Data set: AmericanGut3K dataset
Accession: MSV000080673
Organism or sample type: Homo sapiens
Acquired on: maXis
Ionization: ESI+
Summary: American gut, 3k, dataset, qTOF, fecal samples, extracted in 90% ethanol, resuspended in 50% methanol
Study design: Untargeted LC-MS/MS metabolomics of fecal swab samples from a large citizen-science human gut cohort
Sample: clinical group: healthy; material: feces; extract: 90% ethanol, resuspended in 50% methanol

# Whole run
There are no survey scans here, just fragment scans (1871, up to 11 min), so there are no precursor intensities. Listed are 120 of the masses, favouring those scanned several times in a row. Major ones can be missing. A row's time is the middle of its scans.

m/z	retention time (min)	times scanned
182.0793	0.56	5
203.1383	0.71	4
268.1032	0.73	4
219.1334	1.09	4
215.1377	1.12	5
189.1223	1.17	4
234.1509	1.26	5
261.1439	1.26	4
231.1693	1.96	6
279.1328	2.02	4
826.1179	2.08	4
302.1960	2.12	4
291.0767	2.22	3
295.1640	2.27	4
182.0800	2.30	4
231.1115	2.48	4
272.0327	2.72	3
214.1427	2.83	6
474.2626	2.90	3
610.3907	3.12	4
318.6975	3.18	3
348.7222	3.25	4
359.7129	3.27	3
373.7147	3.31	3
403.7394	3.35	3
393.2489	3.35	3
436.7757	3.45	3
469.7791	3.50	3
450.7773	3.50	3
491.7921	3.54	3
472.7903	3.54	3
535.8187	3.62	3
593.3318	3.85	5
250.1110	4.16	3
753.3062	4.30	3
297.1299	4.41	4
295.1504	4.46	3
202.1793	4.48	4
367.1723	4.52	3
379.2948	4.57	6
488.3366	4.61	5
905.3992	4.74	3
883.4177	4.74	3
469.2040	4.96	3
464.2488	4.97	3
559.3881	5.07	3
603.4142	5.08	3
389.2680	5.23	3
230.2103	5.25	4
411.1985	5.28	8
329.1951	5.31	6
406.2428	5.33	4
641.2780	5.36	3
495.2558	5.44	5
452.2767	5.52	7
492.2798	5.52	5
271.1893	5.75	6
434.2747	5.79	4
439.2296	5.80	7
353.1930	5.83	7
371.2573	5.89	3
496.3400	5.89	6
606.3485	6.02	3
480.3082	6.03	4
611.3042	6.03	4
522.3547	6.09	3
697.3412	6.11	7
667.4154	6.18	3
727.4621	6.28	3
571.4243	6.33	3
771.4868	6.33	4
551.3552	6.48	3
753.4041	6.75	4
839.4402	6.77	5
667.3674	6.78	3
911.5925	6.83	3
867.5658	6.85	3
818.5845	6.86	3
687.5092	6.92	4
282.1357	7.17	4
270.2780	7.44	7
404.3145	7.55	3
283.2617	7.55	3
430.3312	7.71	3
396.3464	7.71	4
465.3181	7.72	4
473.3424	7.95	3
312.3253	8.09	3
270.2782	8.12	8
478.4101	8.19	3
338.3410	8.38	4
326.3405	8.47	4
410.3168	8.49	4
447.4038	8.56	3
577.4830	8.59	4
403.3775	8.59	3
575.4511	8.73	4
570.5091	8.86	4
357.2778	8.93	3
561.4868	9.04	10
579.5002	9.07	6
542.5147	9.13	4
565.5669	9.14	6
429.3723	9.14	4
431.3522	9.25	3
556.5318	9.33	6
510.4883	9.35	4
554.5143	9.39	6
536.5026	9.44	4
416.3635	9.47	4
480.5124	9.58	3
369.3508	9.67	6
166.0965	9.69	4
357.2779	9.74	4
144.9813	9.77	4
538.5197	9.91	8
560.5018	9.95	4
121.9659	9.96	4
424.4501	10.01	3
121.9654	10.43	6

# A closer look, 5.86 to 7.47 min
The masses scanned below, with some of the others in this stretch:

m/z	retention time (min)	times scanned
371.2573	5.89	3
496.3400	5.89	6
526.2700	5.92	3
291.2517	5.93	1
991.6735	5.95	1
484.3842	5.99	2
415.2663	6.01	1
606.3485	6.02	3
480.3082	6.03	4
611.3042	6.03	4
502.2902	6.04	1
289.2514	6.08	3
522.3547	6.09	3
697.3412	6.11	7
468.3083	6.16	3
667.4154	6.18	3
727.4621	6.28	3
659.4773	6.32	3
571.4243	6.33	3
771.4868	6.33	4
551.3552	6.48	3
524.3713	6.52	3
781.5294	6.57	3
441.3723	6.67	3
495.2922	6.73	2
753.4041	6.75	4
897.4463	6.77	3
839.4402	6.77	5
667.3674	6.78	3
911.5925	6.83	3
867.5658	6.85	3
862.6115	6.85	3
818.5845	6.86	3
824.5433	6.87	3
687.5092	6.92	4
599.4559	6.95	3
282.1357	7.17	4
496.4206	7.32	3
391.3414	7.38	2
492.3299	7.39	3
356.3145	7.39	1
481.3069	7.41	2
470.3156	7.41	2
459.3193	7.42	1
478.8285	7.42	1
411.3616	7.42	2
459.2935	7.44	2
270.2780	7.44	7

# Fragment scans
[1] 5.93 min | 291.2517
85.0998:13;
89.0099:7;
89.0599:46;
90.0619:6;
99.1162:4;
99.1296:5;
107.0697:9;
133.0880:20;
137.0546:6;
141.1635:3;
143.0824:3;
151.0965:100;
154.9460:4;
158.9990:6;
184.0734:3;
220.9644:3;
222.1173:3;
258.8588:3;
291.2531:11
Likely formula C16H34O4 ([M+H]+, ion C16H35O4+). A better scan would help confirm this.
Candidates for C16H34O4 [M+H]+, with the chance of each:
2-[2-(2-decoxyethoxy)ethoxy]ethanol, CCCCCCCCCCOCCOCCOCCO 24%
none of these 76%
Peak assignments:
85.0998: C6H13+
107.0697: C4H11O3+
151.0965: C6H15O4+
291.2531: C16H35O4+ (precursor)

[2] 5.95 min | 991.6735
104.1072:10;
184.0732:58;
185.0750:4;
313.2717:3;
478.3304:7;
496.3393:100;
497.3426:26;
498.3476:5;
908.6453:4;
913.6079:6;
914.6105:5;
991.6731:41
The ion is C48H101N2O14P2+. Class: Glycerophospholipids.
Peak assignments:
104.1072: C5H14NO+
184.0732: C5H15NO4P+
991.6731: C48H101N2O14P2+ (precursor)

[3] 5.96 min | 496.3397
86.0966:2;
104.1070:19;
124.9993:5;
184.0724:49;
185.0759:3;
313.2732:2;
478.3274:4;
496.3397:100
Level 3: LPC 16:0 | C24H50NO7P | [M+H]+.
Peak assignments:
86.0966: C5H12N+
104.1070: C5H14NO+
124.9993: C2H6O4P+
184.0724: C5H15NO4P+
313.2732: C19H37O3+
478.3274: C24H49NO6P+
496.3397: C24H51NO7P+ (precursor)

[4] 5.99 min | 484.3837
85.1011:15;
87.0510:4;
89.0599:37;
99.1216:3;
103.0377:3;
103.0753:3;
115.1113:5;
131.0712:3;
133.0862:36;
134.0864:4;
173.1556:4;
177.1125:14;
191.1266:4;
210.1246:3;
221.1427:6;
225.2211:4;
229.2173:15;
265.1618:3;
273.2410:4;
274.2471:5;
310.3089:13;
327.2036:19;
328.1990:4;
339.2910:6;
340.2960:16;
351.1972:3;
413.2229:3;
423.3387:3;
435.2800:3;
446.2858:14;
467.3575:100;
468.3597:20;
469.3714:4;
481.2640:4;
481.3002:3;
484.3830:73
Tentatively CCCCCCCCCCOCCOCCOCCOCCOCCOCCOCCO or a related isomer (C24H50O8, [M+NH4]+). Class: Organooxygen compounds.
Peak assignments:
85.1011: C6H13+
89.0599: C4H9O2+
115.1113: C7H15O+
133.0862: C6H13O3+
177.1125: C8H17O4+
191.1266: C9H19O4+
229.2173: C14H29O2+
327.2036: C14H31O8+
328.1990: C13H30NO8+
339.2910: C21H39O3+
467.3575: C24H51O8+
484.3830: C24H54NO8+ (precursor)

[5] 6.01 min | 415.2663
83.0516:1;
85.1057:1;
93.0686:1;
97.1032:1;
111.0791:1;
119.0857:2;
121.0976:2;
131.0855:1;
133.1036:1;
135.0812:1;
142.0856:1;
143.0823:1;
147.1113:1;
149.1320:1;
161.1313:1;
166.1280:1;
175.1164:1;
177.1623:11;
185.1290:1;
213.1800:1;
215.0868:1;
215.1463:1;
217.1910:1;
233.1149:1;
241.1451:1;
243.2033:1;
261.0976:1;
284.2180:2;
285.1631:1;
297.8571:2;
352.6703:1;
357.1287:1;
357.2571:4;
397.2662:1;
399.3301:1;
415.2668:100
Best ion formula, uncertain: C22H39O7+. A better scan would help confirm this.

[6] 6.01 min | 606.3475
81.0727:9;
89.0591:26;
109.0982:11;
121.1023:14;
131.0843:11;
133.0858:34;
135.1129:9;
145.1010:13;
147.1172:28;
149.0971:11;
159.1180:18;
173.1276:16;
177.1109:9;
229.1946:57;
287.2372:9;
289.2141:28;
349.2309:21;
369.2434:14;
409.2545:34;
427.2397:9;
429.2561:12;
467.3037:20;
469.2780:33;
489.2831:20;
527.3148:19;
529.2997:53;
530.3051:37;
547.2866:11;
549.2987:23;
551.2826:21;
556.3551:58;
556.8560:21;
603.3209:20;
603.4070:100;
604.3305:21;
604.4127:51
Best ion formula, uncertain: C29H52NO12+. A better scan would help confirm this.
Peak assignments:
89.0591: C4H9O2+
121.1023: C9H13+
131.0843: C10H11+
133.0858: C6H13O3+
145.1010: C11H13+
147.1172: C11H15+
149.0971: C10H13O+
159.1180: C12H15+
177.1109: C8H17O4+
229.1946: C17H25+
287.2372: C20H31O+
289.2141: C19H29O2+
409.2545: C23H37O6+
467.3037: C26H43O7+
469.2780: C25H41O8+
489.2831: C28H41O7+
527.3148: C28H47O9+
529.2997: C27H45O10+

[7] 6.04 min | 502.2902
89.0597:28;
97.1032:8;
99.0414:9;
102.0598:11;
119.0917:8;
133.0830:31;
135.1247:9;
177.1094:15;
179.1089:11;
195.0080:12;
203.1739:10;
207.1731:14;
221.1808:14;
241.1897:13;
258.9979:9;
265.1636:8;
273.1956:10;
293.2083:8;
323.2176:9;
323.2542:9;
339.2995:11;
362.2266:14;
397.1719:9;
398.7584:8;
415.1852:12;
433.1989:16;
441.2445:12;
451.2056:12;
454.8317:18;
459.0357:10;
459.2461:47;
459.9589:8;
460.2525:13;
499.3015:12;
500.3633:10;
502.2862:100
Best ion formula, uncertain: C23H46NNaO7P+. A better scan would help confirm this.

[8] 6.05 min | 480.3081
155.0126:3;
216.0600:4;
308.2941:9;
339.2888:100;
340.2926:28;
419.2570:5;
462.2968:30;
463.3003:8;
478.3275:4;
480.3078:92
Lipid: LPE 18:1 (C23H46NO7P, [M+H]+).
Peak assignments:
308.2941: C20H38NO+
339.2888: C21H39O3+
419.2570: C21H40O6P+
462.2968: C23H45NO6P+
480.3078: C23H47NO7P+ (precursor)

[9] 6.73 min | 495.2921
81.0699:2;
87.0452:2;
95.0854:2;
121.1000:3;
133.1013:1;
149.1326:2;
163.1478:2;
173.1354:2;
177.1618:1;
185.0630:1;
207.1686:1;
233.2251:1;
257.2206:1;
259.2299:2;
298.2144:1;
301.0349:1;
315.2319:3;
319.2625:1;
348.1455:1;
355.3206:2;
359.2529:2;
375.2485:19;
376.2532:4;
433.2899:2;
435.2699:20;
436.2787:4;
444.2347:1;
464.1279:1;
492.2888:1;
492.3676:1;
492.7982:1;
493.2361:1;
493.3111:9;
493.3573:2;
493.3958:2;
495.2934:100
Likely formula C25H44O8 ([M+Na]+, ion C25H44NaO8+). Class: Carboxylic acids and derivatives.
Peak assignments:
81.0699: C6H9+
87.0452: C4H7O2+
95.0854: C7H11+
133.1013: C10H13+
149.1326: C11H17+
163.1478: C12H19+
315.2319: C19H32NaO2+
355.3206: C22H43O3+
359.2529: C21H36NaO3+
433.2899: C24H42NaO5+
435.2699: C23H40NaO6+
495.2934: C25H44NaO8+ (precursor)

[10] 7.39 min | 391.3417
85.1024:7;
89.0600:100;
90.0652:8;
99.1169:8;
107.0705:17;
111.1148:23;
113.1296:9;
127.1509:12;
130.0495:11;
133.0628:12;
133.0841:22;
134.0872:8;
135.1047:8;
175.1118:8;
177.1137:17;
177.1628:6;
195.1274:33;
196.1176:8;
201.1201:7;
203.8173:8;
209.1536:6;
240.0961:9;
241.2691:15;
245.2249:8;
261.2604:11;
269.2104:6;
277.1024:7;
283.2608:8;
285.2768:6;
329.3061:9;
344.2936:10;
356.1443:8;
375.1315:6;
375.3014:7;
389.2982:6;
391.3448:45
Likely formula C22H46O5 ([M+H]+, ion C22H47O5+). A better scan would help confirm this.
Candidates for C22H46O5 [M+H]+, with the chance of each:
2-[2-[2-(2-tetradecoxyethoxy)ethoxy]ethoxy]ethanol, CCCCCCCCCCCCCCOCCOCCOCCOCCO 33%
2-[2-[2-(2-tetradecan-6-yloxyethoxy)ethoxy]ethoxy]ethanol, CCCCCCCCC(CCCCC)OCCOCCOCCOCCO 4%
none of these 63%
Peak assignments:
85.1024: C6H13+
99.1169: C7H15+
107.0705: C4H11O3+
177.1628: C13H21+
209.1536: C13H21O2+
285.2768: C18H37O2+
329.3061: C20H41O3+
391.3448: C22H47O5+ (precursor)

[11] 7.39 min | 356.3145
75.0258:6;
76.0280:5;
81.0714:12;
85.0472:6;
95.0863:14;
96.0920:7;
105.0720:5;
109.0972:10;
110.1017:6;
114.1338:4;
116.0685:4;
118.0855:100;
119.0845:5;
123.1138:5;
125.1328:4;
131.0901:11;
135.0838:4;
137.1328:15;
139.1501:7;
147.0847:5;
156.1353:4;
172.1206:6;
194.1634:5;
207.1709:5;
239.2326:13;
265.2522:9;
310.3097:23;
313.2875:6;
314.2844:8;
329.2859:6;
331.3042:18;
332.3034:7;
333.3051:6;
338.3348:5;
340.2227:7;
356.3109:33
Likely N-Palmitoyl valine, CCCCCCCCCCCCCCCC(=O)NC(C(=O)O)C(C)C or a close isomer (C21H41NO3, [M+H]+). Class: Carboxylic acids and derivatives.
Candidates for C21H41NO3 [M+H]+, with the chance of each:
N-Palmitoyl valine, CCCCCCCCCCCCCCCC(=O)NC(C(=O)O)C(C)C 34%
none of these 66%
Peak assignments:
81.0714: C6H9+
95.0863: C7H11+
118.0855: C5H12NO2+
119.0845: C9H11+
125.1328: C9H17+
137.1328: C10H17+
265.2522: C18H33O+
310.3097: C20H40NO+

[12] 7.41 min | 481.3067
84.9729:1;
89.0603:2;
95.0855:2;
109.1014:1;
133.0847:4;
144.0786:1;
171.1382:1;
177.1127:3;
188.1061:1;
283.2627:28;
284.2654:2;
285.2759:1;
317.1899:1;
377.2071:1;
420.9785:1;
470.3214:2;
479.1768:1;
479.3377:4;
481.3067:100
Low-mass fragments fit 109.1014 C8H13+, 89.0603 C4H9O2+.

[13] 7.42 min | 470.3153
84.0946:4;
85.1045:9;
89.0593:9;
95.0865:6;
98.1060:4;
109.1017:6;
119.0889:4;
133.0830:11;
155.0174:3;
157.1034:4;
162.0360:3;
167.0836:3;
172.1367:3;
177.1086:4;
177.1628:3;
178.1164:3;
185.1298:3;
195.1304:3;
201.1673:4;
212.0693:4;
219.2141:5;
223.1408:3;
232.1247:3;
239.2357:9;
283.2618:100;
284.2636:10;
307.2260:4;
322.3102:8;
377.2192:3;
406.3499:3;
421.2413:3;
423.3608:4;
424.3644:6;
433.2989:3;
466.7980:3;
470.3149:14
Low-mass fragments fit 109.1017 C8H13+, 95.0865 C7H11+, 89.0593 C4H9O2+.

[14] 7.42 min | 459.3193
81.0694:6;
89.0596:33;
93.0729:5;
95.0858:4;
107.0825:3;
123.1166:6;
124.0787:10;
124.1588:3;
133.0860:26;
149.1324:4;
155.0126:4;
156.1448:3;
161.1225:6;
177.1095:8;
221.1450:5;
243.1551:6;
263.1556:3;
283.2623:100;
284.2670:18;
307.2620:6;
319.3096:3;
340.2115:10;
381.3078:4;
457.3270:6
Best ion formula, uncertain: C27H43N2O4+. A better scan would help confirm this.
Peak assignments:
81.0694: C6H9+
123.1166: C9H15+
283.2623: C18H35O2+
307.2620: C20H35O2+

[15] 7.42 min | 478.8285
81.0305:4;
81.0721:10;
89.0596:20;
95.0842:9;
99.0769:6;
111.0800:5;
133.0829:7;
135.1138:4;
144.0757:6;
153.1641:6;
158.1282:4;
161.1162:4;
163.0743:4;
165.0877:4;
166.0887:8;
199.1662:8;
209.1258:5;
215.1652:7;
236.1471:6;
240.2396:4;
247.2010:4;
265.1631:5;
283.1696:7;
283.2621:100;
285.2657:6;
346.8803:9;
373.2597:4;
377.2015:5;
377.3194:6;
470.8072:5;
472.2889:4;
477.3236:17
Low-mass fragments fit 153.1641 C11H21+, 89.0596 C4H9O2+. Possible markers: 89.0596 (polyethylene glycol unit).

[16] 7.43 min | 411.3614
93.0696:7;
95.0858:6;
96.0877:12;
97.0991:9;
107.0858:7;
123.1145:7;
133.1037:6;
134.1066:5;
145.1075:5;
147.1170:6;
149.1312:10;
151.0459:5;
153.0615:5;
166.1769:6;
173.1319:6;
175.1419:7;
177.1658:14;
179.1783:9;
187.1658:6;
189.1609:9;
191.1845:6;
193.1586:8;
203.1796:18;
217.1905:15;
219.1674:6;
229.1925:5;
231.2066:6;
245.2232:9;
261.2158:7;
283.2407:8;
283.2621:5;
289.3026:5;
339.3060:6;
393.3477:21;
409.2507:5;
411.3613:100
The ion is C29H47O+.

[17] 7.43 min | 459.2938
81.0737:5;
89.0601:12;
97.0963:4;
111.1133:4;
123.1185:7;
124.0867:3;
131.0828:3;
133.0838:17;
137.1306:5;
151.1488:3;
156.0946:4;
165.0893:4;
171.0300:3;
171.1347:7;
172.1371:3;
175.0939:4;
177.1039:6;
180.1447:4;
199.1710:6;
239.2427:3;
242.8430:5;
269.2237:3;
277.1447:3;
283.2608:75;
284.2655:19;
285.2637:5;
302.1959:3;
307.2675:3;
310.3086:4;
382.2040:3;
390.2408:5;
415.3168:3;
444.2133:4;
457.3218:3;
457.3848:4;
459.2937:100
Best ion formula, uncertain: C24H43O8+. A better scan would help confirm this.
Peak assignments:
89.0601: C4H9O2+
137.1306: C10H17+
151.1488: C11H19+
165.0893: C10H13O2+
171.0300: C7H7O5+
199.1710: C12H23O2+
283.2608: C18H35O2+
459.2937: C24H43O8+ (precursor)

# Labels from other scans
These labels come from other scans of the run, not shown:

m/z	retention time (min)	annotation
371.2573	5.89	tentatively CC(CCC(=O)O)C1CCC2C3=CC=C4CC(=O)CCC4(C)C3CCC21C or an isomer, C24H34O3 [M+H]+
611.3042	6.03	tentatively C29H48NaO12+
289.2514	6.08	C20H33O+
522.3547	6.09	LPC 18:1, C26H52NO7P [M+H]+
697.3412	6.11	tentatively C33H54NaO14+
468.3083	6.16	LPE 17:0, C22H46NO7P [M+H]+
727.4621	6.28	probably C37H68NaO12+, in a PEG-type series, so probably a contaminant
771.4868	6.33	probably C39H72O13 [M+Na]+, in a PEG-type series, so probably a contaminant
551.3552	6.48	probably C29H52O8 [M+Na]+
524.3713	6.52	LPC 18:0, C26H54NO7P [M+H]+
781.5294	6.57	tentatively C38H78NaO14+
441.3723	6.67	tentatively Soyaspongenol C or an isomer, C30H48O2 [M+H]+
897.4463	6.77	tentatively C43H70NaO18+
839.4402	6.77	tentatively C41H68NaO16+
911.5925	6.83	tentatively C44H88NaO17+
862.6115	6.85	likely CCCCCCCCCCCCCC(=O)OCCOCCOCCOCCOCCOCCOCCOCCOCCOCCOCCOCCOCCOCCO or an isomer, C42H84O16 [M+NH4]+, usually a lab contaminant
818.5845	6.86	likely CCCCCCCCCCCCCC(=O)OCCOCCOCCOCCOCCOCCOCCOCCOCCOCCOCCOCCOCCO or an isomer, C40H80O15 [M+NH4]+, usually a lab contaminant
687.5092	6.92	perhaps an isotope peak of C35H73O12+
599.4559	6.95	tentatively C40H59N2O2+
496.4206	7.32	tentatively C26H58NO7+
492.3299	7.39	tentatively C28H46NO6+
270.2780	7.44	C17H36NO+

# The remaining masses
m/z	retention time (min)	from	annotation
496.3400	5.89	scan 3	LPC 16:0, C24H50NO7P [M+H]+
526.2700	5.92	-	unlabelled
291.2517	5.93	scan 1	probably C16H34O4 [M+H]+
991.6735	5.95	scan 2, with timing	probably [2M+H]+ of the molecule that gives 496.3400 (LPC 16:0)
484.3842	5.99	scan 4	tentatively CCCCCCCCCCOCCOCCOCCOCCOCCOCCOCCO or an isomer, C24H50O8 [M+NH4]+, usually a lab contaminant
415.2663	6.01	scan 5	tentatively C22H39O7+
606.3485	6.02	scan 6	tentatively C29H52NO12+
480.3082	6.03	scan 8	LPE 18:1, C23H46NO7P [M+H]+
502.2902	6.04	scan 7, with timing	probably [M+Na]+ of the molecule that gives 480.3082 (LPE 18:1)
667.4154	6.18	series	probably a PEG-type polymer or detergent, one of a series with steps of C2H4O
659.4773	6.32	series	probably a PEG-type polymer or detergent, one of a series with steps of C2H4O
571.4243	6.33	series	probably a PEG-type polymer or detergent, one of a series with steps of C2H4O
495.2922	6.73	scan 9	probably C25H44O8 [M+Na]+
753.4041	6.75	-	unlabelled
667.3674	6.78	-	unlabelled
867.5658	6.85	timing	probably [M+Na]+ of the molecule that gives 862.6115 (C42H84O16), usually a lab contaminant
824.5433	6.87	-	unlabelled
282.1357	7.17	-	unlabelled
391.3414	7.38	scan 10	probably C22H46O5 [M+H]+
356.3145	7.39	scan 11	likely N-Palmitoyl valine or an isomer, C21H41NO3 [M+H]+
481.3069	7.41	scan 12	unlabelled
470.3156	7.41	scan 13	unlabelled
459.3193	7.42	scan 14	tentatively C27H43N2O4+
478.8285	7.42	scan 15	unlabelled
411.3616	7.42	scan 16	probably C29H47O+
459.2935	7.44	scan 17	tentatively C24H43O8+

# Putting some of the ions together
- At 5.89 min, 2 masses probably come from one molecule, LPC 16:0 (C24H50NO7P): 496.3400 [M+H]+ and 991.6735 [2M+H]+.
- At 6.03 min, 2 masses probably come from one molecule, LPE 18:1 (C23H46NO7P): 480.3082 [M+H]+ and 502.2902 [M+Na]+.
- At 6.85 min, 2 masses probably come from one molecule, likely CCCCCCCCCCCCCC(=O)OCCOCCOCCOCCOCCOCCOCCOCCOCCOCCOCCOCCOCCOCCO or an isomer (C42H84O16), usually a lab contaminant: 862.6115 [M+NH4]+ and 867.5658 [M+Na]+.